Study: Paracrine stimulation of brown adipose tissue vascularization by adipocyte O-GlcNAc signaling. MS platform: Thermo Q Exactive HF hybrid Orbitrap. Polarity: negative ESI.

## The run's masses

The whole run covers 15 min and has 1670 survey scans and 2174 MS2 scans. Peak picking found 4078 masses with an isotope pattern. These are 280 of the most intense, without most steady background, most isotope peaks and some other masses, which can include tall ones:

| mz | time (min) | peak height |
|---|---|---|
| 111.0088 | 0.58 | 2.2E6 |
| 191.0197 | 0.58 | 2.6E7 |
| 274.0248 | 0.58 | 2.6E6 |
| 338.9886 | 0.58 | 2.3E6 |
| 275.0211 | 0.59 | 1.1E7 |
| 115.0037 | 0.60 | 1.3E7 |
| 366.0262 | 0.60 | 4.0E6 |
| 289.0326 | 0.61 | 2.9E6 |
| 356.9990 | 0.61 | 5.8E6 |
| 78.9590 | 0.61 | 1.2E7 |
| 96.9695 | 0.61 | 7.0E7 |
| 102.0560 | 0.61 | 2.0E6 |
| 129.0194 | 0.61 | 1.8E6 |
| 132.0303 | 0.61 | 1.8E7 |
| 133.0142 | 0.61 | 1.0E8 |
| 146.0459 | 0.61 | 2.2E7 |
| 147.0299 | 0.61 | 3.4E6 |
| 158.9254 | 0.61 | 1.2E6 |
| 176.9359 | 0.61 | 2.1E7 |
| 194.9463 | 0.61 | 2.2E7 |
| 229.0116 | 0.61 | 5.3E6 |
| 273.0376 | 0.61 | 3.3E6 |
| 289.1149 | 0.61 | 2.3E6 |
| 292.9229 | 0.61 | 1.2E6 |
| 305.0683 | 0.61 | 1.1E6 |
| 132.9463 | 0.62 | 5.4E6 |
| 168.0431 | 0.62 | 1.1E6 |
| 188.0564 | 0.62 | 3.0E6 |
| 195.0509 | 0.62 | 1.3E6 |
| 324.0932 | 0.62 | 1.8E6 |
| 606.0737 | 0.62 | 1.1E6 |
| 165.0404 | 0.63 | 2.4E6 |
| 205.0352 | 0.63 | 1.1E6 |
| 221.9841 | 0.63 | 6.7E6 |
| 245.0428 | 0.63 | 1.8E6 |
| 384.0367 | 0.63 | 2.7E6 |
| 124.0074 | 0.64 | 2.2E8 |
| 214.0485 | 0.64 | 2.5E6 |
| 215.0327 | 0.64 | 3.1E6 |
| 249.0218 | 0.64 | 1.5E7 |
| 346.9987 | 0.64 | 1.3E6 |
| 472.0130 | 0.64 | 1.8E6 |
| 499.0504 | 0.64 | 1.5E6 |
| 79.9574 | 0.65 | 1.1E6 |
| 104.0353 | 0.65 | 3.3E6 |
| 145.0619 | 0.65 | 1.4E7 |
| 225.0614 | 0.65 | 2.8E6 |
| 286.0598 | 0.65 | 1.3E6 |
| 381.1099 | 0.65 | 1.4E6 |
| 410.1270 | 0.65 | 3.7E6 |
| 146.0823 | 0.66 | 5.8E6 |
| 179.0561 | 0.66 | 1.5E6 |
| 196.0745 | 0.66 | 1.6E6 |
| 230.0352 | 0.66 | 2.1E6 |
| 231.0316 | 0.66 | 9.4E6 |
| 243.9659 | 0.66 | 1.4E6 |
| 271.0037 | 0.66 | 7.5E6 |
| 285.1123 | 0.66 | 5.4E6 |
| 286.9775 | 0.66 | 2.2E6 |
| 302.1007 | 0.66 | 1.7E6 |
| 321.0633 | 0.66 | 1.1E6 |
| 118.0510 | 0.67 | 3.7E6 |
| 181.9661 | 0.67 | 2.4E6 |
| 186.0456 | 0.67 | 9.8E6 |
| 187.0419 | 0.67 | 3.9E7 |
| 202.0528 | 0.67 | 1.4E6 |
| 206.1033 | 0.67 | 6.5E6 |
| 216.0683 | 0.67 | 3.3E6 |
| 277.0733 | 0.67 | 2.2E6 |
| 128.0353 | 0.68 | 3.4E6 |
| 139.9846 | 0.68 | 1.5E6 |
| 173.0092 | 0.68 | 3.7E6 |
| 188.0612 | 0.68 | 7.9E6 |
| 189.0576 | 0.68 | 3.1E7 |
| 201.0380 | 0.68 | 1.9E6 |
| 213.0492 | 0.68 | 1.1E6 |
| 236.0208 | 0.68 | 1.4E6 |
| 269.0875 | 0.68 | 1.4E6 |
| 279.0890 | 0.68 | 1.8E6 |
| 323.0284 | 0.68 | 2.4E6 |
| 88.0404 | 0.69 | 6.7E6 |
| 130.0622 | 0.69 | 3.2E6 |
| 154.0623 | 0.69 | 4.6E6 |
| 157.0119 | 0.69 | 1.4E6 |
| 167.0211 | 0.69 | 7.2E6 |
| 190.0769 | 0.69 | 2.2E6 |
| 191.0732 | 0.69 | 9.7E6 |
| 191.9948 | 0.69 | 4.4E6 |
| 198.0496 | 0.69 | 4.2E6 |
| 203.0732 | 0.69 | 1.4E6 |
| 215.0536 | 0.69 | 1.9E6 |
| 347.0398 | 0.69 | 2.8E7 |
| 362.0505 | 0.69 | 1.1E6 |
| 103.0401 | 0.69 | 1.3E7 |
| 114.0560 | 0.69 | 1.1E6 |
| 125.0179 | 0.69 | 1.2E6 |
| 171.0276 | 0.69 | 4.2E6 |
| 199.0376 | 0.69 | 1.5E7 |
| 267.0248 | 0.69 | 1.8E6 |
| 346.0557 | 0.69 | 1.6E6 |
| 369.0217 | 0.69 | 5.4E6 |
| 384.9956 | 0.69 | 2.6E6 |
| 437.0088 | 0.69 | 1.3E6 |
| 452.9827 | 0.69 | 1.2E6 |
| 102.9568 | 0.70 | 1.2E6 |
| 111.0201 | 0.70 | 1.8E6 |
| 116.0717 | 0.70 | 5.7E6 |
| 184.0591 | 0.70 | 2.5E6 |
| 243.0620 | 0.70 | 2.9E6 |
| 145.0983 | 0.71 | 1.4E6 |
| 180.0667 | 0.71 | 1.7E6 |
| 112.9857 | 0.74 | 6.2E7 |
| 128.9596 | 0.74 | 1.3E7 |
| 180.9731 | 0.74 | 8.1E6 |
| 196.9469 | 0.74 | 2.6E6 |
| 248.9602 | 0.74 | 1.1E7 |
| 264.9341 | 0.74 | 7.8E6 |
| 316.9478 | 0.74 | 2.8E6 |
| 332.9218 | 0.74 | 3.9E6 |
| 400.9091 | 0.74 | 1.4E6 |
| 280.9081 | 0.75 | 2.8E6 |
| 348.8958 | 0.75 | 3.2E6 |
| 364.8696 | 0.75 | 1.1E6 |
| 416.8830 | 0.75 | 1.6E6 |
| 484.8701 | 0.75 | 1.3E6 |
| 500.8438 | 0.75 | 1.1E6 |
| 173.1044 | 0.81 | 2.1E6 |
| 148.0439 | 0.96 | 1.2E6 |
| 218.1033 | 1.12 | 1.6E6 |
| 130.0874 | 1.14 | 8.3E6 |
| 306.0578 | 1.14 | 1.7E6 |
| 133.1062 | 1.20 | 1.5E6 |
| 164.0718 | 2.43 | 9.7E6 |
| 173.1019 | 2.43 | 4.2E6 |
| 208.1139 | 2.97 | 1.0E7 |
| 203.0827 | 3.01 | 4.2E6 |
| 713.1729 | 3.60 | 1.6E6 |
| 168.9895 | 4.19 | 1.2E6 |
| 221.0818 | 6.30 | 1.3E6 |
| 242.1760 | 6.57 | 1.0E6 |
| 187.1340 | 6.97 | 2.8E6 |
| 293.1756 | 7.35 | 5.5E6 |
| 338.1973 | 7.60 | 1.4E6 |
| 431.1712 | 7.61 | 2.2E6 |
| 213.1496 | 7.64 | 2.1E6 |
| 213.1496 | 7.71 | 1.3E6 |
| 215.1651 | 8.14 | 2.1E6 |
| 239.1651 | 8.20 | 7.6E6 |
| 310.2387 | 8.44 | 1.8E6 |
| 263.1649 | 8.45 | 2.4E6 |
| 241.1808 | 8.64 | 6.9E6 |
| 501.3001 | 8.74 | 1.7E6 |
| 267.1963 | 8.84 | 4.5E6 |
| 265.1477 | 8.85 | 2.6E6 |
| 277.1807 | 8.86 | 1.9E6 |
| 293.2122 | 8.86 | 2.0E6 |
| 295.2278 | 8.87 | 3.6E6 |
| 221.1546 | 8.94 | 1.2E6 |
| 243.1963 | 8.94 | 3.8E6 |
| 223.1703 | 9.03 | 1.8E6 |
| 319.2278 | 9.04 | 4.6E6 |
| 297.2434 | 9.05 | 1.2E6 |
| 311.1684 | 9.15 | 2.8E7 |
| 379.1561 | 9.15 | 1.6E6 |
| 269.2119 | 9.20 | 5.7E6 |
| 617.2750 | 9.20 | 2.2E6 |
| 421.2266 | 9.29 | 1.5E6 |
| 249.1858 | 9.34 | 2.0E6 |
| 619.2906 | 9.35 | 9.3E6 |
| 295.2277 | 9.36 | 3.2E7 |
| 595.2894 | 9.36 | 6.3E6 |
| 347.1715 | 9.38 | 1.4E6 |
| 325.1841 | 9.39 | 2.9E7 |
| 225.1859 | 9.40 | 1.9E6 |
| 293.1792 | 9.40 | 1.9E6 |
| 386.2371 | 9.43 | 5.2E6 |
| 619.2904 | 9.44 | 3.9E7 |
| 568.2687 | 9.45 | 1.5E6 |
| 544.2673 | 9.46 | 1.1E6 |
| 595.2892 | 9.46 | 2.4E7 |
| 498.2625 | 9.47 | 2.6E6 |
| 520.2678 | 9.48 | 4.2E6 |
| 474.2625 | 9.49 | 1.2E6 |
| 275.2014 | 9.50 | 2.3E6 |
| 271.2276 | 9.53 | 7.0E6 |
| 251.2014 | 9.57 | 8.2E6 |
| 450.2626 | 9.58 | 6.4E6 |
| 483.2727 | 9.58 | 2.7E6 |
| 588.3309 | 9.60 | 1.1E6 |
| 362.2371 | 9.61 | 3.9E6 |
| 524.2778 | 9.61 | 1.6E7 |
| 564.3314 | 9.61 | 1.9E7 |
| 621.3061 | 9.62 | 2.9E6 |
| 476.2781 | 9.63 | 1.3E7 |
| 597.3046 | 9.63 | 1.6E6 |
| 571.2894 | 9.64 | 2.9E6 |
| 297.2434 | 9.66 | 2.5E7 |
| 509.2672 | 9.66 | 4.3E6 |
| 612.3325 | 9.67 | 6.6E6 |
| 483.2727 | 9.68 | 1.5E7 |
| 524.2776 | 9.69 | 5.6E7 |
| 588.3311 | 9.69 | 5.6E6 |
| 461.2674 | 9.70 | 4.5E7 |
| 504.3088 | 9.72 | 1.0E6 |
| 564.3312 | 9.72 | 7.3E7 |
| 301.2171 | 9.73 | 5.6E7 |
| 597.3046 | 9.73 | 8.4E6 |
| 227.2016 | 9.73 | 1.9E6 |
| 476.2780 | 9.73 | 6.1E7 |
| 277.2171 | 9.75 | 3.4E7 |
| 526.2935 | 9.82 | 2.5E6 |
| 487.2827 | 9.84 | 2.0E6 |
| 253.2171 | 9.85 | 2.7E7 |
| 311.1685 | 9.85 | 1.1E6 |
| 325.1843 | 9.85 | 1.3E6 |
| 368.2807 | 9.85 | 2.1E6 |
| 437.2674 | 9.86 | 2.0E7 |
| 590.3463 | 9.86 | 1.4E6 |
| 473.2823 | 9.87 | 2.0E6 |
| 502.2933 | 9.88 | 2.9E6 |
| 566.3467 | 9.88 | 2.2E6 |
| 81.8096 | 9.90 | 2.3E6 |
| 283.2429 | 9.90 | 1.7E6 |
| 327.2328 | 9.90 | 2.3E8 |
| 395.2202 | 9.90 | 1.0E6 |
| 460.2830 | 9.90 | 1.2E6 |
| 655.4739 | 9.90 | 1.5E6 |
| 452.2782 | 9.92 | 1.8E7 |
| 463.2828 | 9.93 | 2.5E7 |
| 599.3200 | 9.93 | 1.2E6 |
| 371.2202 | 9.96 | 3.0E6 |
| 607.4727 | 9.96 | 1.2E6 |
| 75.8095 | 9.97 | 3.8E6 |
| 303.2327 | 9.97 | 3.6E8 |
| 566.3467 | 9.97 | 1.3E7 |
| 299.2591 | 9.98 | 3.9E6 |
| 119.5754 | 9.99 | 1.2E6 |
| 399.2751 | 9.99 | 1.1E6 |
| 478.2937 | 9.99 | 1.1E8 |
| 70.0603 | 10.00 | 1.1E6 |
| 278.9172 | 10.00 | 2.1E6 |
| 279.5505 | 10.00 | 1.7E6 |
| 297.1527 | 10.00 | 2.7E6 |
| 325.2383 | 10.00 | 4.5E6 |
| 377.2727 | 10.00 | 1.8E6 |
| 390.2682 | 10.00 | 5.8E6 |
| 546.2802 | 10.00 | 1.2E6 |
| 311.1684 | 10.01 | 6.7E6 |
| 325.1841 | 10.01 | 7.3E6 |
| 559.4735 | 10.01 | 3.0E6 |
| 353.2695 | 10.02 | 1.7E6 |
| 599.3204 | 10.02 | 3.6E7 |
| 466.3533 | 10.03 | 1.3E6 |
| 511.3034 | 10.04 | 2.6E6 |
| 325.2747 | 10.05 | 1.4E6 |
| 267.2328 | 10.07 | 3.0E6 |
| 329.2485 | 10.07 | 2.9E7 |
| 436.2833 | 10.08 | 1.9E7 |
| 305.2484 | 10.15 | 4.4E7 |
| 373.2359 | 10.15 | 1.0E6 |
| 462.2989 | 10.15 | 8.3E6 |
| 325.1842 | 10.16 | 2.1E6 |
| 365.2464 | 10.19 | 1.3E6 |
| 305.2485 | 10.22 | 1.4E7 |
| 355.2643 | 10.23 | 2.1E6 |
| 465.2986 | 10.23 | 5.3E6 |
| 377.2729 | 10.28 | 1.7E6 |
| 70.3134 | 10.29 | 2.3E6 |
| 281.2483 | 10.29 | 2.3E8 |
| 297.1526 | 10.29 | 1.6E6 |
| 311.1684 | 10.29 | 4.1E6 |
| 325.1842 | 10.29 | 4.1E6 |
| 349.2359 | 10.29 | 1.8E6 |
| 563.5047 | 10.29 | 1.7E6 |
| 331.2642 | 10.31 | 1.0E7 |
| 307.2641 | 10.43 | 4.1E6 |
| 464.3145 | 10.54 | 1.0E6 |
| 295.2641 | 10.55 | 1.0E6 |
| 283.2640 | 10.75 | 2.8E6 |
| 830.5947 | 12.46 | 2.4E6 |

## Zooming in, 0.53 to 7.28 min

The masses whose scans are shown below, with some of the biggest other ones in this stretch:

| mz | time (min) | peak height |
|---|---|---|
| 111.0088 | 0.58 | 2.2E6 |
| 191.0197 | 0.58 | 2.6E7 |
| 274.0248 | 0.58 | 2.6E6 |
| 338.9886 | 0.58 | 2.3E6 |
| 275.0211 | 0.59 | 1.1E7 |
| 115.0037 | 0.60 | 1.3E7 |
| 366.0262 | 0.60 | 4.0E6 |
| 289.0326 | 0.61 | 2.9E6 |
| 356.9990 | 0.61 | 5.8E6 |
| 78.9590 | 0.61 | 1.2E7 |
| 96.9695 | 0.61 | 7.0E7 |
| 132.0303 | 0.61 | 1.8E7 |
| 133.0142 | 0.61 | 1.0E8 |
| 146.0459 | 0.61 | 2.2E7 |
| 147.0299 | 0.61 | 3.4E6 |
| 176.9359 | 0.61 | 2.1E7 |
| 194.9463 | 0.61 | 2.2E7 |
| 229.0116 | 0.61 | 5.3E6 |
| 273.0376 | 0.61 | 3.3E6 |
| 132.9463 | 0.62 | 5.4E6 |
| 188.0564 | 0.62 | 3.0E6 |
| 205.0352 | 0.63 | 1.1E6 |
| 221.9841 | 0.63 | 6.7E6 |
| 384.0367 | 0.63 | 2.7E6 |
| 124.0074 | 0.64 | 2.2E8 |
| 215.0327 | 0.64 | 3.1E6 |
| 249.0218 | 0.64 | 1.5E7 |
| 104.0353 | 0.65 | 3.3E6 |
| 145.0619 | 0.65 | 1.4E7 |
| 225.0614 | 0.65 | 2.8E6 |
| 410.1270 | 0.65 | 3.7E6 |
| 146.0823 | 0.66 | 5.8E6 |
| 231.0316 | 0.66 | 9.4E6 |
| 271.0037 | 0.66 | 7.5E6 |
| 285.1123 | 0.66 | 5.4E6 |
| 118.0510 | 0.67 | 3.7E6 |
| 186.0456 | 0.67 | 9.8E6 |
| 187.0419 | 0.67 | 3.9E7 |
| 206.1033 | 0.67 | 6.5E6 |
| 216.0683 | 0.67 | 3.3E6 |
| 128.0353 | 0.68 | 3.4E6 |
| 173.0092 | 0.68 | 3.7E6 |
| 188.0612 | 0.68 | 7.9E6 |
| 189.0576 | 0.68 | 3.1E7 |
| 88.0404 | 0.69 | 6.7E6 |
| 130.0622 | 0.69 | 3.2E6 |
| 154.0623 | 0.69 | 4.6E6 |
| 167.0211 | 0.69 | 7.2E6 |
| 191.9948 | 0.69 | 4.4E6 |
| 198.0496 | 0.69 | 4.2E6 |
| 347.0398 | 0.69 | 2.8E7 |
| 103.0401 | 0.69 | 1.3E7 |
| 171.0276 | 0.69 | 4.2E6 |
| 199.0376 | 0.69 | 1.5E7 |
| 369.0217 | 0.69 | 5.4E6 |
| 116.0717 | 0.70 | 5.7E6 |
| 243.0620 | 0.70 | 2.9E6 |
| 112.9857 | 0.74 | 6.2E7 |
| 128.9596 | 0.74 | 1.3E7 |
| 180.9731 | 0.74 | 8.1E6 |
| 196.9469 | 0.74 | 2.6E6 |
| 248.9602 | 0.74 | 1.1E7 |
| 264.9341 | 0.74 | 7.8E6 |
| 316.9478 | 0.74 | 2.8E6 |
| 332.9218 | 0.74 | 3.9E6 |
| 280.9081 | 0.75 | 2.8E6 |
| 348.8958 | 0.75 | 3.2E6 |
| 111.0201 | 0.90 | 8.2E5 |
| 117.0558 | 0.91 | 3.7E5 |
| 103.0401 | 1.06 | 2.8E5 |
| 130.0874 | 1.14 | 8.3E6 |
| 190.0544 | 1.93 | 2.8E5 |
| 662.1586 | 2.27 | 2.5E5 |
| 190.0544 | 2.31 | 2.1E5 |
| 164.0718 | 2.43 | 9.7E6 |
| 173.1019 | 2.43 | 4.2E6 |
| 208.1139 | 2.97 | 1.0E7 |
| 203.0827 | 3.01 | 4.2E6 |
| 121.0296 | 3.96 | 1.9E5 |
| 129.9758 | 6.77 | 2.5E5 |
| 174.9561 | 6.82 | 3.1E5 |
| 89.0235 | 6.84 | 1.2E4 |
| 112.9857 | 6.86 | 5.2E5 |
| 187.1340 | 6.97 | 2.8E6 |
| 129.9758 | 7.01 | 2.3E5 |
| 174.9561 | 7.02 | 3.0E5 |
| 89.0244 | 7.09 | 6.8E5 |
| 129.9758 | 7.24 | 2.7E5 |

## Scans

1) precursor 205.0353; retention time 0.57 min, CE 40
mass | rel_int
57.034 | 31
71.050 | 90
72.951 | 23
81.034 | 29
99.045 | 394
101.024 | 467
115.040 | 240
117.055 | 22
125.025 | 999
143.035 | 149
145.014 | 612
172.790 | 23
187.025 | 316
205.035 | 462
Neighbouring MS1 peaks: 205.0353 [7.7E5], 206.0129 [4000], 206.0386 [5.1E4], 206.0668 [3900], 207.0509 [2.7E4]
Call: Ion formula C7H9O7-; adduct and structure open. Confidence 1.00. Class: Carboxylic acids and derivatives.
Annotated peaks: m/z 71.050 C4H7O-; m/z 99.045 C5H7O2-; m/z 101.024 C4H5O3-; m/z 115.040 C5H7O3-; m/z 125.025 C6H5O3-; m/z 143.035 C6H7O4-; m/z 145.014 C5H5O5-; m/z 187.025 C7H7O6-; m/z 205.035 C7H9O7- precursor

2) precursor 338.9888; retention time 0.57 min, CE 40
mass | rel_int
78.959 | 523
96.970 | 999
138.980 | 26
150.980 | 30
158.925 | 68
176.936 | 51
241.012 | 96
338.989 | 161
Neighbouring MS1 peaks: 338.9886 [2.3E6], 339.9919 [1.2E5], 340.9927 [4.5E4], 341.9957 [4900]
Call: C6H13O12P2-; most likely C6H14O12P2 as [M-H]-. No structure assigned. Confidence 0.99. Class: Organooxygen compounds.
Annotated peaks: m/z 78.959 O3P-; m/z 96.970 H2O4P-; m/z 241.012 C6H10O8P-; m/z 338.989 C6H13O12P2- precursor

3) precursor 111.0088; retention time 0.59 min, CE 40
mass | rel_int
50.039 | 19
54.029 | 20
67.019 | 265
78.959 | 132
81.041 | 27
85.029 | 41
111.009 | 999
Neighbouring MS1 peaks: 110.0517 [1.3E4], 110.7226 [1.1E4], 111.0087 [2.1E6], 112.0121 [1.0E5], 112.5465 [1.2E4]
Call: C5H3O3-; most likely C5H4O3 as [M-H]-. No structure assigned. A better scan would help confirm this. Confidence 0.92.
Chance of each structure for C5H4O3 [M-H]-: Citraconic anhydride, CC1=CC(=O)OC1=O, p=10%; C=C1C=C(O)C(=O)O1 (in silico), p=4%; other, p=86%
Annotated peaks: m/z 67.019 C4H3O-; m/z 111.009 C5H3O3- precursor

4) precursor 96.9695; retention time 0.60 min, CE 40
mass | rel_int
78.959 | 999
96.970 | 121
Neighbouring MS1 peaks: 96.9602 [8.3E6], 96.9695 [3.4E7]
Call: Ion formula H2O4P-; adduct and structure open. Possibly formed in the source. Confidence 0.94.
Annotated peaks: m/z 78.959 O3P-; m/z 96.970 H2O4P- precursor

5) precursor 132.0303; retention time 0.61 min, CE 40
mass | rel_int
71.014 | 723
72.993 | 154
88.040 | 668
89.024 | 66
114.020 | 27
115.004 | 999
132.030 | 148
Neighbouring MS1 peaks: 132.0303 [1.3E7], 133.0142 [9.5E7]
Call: C4H7NO4, seen as [M-H]-; assigned to Aspartic acid, NC(CC(=O)O)C(=O)O. Confidence 0.95. Class: Carboxylic acids and derivatives.
Chance of each structure for C4H7NO4 [M-H]-: Aspartic acid, NC(CC(=O)O)C(=O)O, p=95%; other, p=5%
Annotated peaks: m/z 71.014 C3H3O2-; m/z 72.993 C2HO3-; m/z 88.040 C3H6NO2-; m/z 89.024 C3H5O3-; m/z 115.004 C4H3O4-; m/z 132.030 C4H6NO4- precursor

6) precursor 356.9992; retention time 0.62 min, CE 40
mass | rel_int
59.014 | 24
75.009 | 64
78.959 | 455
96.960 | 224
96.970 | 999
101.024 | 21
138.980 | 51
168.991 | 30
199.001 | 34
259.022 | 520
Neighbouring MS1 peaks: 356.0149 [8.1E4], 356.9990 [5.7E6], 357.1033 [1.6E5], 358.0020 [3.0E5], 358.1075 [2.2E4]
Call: Ion formula C6H15O13P2-; adduct and structure open. Confidence 0.99.
Annotated peaks: m/z 75.009 C2H3O3-; m/z 78.959 O3P-; m/z 96.970 H2O4P-; m/z 138.980 C2H4O5P-; m/z 259.022 C6H12O9P-

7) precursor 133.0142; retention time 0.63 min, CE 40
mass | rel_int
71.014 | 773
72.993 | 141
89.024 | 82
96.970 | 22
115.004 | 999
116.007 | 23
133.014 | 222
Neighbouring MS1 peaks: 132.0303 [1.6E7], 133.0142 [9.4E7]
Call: Ion formula C4H5O5-; adduct and structure open. Confidence 1.00. Class: Hydroxy acids and derivatives.
Annotated peaks: m/z 71.014 C3H3O2-; m/z 72.993 C2HO3-; m/z 89.024 C3H5O3-; m/z 115.004 C4H3O4-; m/z 133.014 C4H5O5- precursor

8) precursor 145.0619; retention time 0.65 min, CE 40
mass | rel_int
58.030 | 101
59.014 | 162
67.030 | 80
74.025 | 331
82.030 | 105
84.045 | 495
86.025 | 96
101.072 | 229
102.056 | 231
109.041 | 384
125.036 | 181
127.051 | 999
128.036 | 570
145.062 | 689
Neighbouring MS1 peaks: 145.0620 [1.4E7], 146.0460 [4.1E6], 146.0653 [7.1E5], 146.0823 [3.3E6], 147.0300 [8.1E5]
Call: [M-H]-, C5H10N2O3, C(CC(=N)O)C(N)C(=O)O, Glutamine [level 2] Alternative with the same formula: Ala-gly (CC(N)C(=O)NCC(=O)O).
Annotated peaks: m/z 58.030 C2H4NO-; m/z 59.014 C2H3O2-; m/z 67.030 C3H3N2-; m/z 74.025 C2H4NO2-; m/z 82.030 C4H4NO-; m/z 84.045 C4H6NO-; m/z 86.025 C3H4NO2-; m/z 101.072 C4H9N2O-; m/z 102.056 C4H8NO2-; m/z 109.041 C5H5N2O-; m/z 127.051 C5H7N2O2-; m/z 128.036 C5H6NO3-; m/z 145.062 C5H9N2O3- precursor

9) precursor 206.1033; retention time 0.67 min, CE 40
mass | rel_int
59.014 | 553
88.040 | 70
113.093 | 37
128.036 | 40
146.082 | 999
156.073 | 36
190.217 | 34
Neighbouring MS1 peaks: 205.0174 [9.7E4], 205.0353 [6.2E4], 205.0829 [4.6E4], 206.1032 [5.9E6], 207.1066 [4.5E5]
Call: Tentative composition C8H16NO5-. Confidence 0.89.
Annotated peaks: m/z 59.014 C2H3O2-; m/z 88.040 C3H6NO2-; m/z 146.082 C6H12NO3-

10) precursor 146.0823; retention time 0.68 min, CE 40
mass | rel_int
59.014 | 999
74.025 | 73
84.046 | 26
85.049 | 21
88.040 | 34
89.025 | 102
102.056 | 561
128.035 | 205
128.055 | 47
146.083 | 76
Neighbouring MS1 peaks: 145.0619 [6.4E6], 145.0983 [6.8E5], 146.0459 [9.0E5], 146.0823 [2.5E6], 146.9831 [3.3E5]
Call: Appears at about the same time as scan 9, whose fragments include this mass, so it may be a piece formed before the scan. Going by this scan only: Ion formula C6H12NO3-; adduct and structure open. Confidence 0.99.
Annotated peaks: m/z 59.014 C2H3O2-; m/z 74.025 C2H4NO2-; m/z 89.025 C3H5O3-; m/z 102.056 C4H8NO2-; m/z 146.083 C6H12NO3- precursor

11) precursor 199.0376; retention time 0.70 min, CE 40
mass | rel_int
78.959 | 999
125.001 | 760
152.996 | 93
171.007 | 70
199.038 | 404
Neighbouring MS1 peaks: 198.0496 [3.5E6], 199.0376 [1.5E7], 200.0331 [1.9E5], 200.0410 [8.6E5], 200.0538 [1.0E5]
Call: Tentative composition C5H12O6P-. Confidence 0.74.
Annotated peaks: m/z 78.959 O3P-; m/z 125.001 C2H6O4P-; m/z 152.996 C3H6O5P-; m/z 171.007 C3H8O6P-; m/z 199.038 C5H12O6P- precursor

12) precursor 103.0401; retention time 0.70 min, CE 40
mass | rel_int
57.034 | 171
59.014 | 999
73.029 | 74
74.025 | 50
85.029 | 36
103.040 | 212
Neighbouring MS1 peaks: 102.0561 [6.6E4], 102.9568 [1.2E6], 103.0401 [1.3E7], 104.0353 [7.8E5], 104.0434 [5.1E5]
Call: Ion formula C4H7O3-; adduct and structure open. Confidence 1.00.
Annotated peaks: m/z 57.034 C3H5O-; m/z 59.014 C2H3O2-; m/z 73.029 C3H5O2-; m/z 103.040 C4H7O3- precursor

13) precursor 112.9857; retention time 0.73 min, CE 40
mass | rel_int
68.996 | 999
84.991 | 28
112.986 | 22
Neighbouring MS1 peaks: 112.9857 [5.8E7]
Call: [M-H]- of C2HF3O2; a weak lead is Trifluoroacetic acid, O=C(O)C(F)(F)F or something close to it. Confidence 0.52. Class: Carboxylic acids and derivatives.
Chance of each structure for C2HF3O2 [M-H]-: Trifluoroacetic acid, O=C(O)C(F)(F)F, p=48%; other, p=52%
Annotated peaks: m/z 68.996 CF3-; m/z 112.986 C2F3O2- precursor

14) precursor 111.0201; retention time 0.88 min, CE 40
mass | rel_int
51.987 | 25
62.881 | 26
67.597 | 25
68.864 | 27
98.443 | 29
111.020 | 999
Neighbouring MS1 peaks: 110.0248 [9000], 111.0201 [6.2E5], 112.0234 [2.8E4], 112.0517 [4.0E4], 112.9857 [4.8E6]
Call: Tentative composition C4H3N2O2-. A better scan would help confirm this.

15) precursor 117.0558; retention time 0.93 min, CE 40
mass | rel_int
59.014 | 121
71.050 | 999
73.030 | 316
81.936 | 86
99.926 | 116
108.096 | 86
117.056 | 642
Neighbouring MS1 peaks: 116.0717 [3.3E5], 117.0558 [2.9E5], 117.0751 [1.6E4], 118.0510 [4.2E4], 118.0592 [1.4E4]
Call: Ion formula C5H9O3-; adduct and structure open. Confidence 1.00. Class: Fatty Acyls.
Annotated peaks: m/z 59.014 C2H3O2-; m/z 71.050 C4H7O-; m/z 73.030 C3H5O2-; m/z 117.056 C5H9O3- precursor

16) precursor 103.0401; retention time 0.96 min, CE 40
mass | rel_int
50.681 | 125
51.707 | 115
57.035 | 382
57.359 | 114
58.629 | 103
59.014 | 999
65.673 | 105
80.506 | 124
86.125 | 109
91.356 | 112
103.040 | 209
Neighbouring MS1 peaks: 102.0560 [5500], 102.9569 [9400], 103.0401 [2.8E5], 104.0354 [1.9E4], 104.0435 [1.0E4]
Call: Ion formula C4H7O3-; adduct and structure open. Confidence 1.00.
Annotated peaks: m/z 57.035 C3H5O-; m/z 59.014 C2H3O2-; m/z 103.040 C4H7O3- precursor

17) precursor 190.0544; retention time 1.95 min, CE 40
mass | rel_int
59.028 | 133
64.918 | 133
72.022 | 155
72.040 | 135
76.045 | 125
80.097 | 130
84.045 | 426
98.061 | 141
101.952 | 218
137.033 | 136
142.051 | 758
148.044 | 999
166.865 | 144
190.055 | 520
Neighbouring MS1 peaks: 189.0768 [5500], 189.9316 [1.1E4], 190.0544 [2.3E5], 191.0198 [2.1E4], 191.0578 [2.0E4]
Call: Likely N-acetyl-dl-methionine, CSCCC(NC(C)=O)C(=O)O (C7H13NO3S, [M-H]-). Confidence 0.88.
Chance of each structure for C7H13NO3S [M-H]-: N-acetyl-dl-methionine, CSCCC(NC(C)=O)C(=O)O, p=88%; other, p=12%
Annotated peaks: m/z 84.045 C4H6NO-; m/z 98.061 C5H8NO-; m/z 142.051 C6H8NO3-; m/z 148.044 C5H10NO2S-; m/z 190.055 C7H12NO3S- precursor

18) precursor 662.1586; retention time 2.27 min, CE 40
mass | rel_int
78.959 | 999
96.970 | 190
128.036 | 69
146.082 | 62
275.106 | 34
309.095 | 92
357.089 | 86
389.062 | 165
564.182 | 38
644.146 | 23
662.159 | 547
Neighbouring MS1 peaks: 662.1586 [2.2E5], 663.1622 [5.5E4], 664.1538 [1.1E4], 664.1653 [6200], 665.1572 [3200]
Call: Unassigned.

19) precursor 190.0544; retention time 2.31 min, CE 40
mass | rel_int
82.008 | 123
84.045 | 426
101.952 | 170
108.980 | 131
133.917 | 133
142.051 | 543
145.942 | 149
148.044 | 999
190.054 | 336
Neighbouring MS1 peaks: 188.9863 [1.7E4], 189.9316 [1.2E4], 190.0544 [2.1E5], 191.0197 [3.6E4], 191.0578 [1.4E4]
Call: Likely N-acetyl-dl-methionine, CSCCC(NC(C)=O)C(=O)O (C7H13NO3S, [M-H]-). Confidence 0.89. Class: Carboxylic acids and derivatives.
Chance of each structure for C7H13NO3S [M-H]-: N-acetyl-dl-methionine, CSCCC(NC(C)=O)C(=O)O, p=89%; other, p=11%
Annotated peaks: m/z 84.045 C4H6NO-; m/z 142.051 C6H8NO3-; m/z 148.044 C5H10NO2S-; m/z 190.054 C7H12NO3S- precursor

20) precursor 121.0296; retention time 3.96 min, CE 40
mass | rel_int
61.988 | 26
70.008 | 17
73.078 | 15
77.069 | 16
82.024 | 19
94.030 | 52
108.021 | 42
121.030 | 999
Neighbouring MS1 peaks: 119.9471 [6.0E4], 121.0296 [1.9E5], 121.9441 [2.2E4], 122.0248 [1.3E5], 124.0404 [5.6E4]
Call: Ion formula C7H5O2-; adduct and structure open.

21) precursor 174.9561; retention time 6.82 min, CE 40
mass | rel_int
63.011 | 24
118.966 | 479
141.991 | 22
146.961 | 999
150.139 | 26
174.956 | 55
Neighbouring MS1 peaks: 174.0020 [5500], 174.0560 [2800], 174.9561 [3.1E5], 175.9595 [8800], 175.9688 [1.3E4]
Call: Likely inorganic or metal-containing ion. Confidence 0.65.

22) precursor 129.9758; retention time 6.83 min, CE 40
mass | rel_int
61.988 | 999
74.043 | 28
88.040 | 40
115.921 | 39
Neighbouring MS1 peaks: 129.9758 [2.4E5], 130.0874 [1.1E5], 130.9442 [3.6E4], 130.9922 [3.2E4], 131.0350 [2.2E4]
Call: Likely inorganic or metal-containing ion. A better scan would help confirm this. Confidence 0.78.

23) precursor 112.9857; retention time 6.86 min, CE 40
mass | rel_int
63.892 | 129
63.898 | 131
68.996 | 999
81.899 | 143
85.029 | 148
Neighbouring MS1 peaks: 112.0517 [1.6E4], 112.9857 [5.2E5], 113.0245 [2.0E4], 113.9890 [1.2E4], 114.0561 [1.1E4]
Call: [M-H]- of C2HF3O2; best candidate, uncertain: Trifluoroacetic acid, O=C(O)C(F)(F)F. Confidence 0.60. Class: Carboxylic acids and derivatives.
Chance of each structure for C2HF3O2 [M-H]-: Trifluoroacetic acid, O=C(O)C(F)(F)F, p=60%; 2,2-difluoro-2-hydroxyacetyl fluoride, O=C(F)C(O)(F)F, p=11%; 3,3,4-trifluorodioxetane, FC1OOC1(F)F, p=6%; other, p=23%
Annotated peaks: m/z 68.996 CF3-

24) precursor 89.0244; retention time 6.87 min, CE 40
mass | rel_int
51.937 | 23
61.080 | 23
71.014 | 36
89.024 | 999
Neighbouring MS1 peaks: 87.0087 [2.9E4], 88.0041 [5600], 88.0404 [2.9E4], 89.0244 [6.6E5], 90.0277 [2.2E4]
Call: C3H5O3-; most likely C3H6O3 as [M-H]-. No structure assigned.

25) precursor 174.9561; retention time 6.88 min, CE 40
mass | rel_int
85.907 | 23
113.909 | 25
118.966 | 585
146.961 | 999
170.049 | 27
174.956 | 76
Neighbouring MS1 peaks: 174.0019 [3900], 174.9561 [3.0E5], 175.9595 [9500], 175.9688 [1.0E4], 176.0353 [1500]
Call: Likely inorganic or metal-containing ion. Confidence 0.65.

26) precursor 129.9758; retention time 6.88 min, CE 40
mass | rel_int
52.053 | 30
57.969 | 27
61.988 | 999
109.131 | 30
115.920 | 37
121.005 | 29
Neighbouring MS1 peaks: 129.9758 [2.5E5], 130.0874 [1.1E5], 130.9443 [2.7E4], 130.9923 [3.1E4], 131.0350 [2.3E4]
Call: Likely inorganic or metal-containing ion. A better scan would help confirm this. Confidence 0.78.

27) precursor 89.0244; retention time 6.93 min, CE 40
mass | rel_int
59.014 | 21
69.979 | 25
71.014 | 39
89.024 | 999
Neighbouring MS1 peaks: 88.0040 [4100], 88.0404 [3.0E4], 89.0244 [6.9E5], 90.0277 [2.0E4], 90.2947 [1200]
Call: C3H5O3-; most likely C3H6O3 as [M-H]-. No structure assigned. Confidence 0.88.
Annotated peaks: m/z 59.014 C2H3O2-; m/z 71.014 C3H3O2-; m/z 89.024 C3H5O3- precursor

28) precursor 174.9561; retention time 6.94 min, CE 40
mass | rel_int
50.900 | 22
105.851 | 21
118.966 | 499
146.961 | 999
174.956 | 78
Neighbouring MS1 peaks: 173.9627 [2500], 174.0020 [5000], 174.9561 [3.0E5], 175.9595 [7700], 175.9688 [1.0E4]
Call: Likely inorganic or metal-containing ion. A better scan would help confirm this. Confidence 0.72.

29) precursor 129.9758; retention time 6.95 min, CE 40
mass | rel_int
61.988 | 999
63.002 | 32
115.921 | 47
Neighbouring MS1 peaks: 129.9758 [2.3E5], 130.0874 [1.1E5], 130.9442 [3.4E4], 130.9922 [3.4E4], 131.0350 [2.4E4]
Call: Likely inorganic or metal-containing ion. A better scan would help confirm this. Confidence 0.78.

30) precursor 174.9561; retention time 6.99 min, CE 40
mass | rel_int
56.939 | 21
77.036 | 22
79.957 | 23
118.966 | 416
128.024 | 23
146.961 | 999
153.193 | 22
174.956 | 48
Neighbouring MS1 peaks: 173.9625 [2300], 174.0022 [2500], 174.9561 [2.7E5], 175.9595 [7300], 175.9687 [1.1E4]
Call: Likely inorganic or metal-containing ion. Confidence 0.80.

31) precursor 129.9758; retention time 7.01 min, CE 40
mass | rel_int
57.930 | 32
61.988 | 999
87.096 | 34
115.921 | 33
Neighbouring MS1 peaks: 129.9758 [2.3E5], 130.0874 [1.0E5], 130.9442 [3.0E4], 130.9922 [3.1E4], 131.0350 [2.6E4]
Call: Likely inorganic or metal-containing ion. A better scan would help confirm this. Confidence 0.78.

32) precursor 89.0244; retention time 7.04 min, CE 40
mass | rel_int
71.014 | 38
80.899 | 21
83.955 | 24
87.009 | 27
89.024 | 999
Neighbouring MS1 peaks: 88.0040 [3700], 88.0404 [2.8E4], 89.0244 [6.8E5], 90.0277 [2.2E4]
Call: C3H5O3-; most likely C3H6O3 as [M-H]-. No structure assigned.

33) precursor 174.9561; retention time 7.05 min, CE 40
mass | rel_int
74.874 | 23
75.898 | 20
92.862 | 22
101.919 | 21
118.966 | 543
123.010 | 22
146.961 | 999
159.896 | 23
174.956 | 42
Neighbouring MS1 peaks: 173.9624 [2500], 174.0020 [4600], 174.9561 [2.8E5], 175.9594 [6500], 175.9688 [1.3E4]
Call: Likely inorganic or metal-containing ion. Confidence 0.65.

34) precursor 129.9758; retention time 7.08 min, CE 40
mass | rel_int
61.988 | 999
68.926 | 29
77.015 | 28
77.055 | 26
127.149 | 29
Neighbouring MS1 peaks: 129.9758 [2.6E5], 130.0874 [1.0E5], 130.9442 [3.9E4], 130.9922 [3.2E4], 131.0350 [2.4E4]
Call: Likely inorganic or metal-containing ion. A better scan would help confirm this. Confidence 0.78.

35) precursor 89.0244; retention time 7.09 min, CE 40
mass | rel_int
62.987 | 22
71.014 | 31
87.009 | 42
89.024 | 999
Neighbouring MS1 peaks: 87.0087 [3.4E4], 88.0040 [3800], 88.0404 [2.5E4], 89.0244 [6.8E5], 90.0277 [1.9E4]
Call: C3H5O3-; most likely C3H6O3 as [M-H]-. No structure assigned.

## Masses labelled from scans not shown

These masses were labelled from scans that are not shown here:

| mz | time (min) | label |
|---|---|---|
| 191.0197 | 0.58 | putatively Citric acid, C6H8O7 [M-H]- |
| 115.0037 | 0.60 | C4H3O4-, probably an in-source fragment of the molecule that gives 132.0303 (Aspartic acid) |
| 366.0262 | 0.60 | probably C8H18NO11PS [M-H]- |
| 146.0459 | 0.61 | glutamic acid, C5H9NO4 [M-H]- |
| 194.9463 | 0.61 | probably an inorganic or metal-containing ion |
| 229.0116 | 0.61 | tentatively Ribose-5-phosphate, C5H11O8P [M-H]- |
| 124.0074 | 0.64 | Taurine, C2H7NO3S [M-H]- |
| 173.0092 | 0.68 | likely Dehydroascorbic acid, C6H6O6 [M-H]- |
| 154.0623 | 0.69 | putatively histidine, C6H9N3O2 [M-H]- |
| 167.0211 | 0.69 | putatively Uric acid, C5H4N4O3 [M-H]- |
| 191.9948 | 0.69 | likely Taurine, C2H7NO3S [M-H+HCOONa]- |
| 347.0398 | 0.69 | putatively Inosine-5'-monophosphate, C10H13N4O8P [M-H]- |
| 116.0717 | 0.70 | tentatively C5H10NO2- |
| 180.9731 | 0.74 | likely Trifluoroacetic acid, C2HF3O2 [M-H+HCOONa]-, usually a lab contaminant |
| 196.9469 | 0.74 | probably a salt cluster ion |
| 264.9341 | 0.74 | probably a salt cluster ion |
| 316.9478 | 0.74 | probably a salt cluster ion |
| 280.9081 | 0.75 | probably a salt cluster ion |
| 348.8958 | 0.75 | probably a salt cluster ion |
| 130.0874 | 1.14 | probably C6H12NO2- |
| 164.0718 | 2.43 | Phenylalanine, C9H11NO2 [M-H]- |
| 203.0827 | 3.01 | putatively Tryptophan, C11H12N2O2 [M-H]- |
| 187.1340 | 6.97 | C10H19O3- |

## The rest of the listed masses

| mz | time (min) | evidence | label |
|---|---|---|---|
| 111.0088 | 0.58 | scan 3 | probably C5H4O3 [M-H]- |
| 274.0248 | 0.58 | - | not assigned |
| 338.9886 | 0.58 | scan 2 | probably C6H14O12P2 [M-H]- |
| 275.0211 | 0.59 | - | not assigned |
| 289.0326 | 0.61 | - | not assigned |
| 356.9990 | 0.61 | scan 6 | C6H15O13P2- |
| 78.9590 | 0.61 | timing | probably an in-source fragment of the molecule that gives 96.9695 (H2O4P-) |
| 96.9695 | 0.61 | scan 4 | probably H2O4P- |
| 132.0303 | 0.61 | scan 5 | Aspartic acid, C4H7NO4 [M-H]- |
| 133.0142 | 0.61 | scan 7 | C4H5O5- |
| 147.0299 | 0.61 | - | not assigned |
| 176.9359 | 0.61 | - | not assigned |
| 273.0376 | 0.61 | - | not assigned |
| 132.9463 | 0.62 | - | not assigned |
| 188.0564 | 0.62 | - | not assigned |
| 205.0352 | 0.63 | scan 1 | C7H9O7- |
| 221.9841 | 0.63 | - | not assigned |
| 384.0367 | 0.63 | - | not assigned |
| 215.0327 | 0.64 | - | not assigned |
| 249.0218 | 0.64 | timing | probably [2M-H]- of the molecule that gives 124.0074 (Taurine) |
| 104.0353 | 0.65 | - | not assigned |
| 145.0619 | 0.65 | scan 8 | putatively Glutamine or an isomer, C5H10N2O3 [M-H]- |
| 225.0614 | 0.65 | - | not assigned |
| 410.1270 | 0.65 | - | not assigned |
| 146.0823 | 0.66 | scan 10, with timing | C6H12NO3-, probably an in-source fragment of the molecule that gives 206.1033 (tentatively C8H16NO5-) |
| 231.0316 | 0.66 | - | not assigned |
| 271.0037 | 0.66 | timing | probably [2M+Na-2H]- of the molecule that gives 124.0074 (Taurine) |
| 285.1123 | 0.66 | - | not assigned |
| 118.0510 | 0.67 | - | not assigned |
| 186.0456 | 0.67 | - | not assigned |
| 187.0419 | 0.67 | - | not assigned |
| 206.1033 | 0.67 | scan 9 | tentatively C8H16NO5- |
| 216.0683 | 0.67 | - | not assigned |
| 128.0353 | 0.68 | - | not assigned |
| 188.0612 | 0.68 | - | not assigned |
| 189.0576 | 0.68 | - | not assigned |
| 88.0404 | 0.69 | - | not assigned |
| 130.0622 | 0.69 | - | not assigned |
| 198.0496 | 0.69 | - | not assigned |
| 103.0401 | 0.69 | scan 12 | C4H7O3- |
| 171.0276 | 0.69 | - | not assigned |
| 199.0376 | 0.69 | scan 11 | tentatively C5H12O6P- |
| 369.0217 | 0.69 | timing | probably [M+Na-2H]- of the molecule that gives 347.0398 (putatively Inosine-5'-monophosphate) |
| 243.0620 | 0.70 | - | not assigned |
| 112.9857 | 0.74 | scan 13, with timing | probably [M-H]- of the molecule that gives 180.9731 (likely Trifluoroacetic acid), usually a lab contaminant |
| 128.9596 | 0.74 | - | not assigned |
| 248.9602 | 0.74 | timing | probably [2M+Na-2H]- of the molecule that gives 180.9731 (likely Trifluoroacetic acid), usually a lab contaminant |
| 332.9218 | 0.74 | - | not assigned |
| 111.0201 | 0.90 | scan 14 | tentatively C4H3N2O2- |
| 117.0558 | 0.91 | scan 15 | C5H9O3- |
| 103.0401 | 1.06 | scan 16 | C4H7O3- |
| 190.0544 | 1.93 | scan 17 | likely N-acetyl-dl-methionine, C7H13NO3S [M-H]- |
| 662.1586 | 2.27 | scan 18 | not assigned |
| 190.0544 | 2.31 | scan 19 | likely N-acetyl-dl-methionine, C7H13NO3S [M-H]- |
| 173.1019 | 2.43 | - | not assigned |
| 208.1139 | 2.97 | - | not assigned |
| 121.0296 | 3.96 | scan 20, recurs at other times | probably C7H5O2- (perhaps background, or a peak's tail) |
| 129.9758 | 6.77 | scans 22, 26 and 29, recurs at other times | probably an inorganic or metal-containing ion (perhaps background, or a peak's tail) |
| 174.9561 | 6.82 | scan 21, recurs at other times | probably an inorganic or metal-containing ion (perhaps background, or a peak's tail) |
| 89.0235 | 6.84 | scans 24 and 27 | probably C3H6O3 [M-H]- |
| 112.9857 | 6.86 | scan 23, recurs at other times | tentatively Trifluoroacetic acid, C2HF3O2 [M-H]-, usually a lab contaminant (perhaps background, or a peak's tail) |
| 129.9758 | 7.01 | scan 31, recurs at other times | probably an inorganic or metal-containing ion (perhaps background, or a peak's tail) |
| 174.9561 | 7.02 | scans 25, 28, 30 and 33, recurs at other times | probably an inorganic or metal-containing ion (perhaps background, or a peak's tail) |
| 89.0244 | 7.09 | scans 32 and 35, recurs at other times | probably C3H6O3 [M-H]- (perhaps background, or a peak's tail) |
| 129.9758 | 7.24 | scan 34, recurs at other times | probably an inorganic or metal-containing ion (perhaps background, or a peak's tail) |

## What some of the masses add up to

- At 0.61 min, 2 masses probably come from one molecule, Aspartic acid (C4H7NO4): 132.0303 [M-H]- and 115.0037 fragment.
- At 0.64 min, 3 masses probably come from one molecule, Taurine (C2H7NO3S): 124.0074 [M-H]-, 249.0218 [2M-H]- and 271.0037 [2M+Na-2H]-.
- At 0.69 min, 2 masses probably come from one molecule, putatively Inosine-5'-monophosphate (C10H13N4O8P): 347.0398 [M-H]- and 369.0217 [M+Na-2H]-.
- At 0.74 min, 3 masses probably come from one molecule, likely Trifluoroacetic acid (C2HF3O2), usually a lab contaminant: 180.9731 [M-H+HCOONa]-, 112.9857 [M-H]- and 248.9602 [2M+Na-2H]-.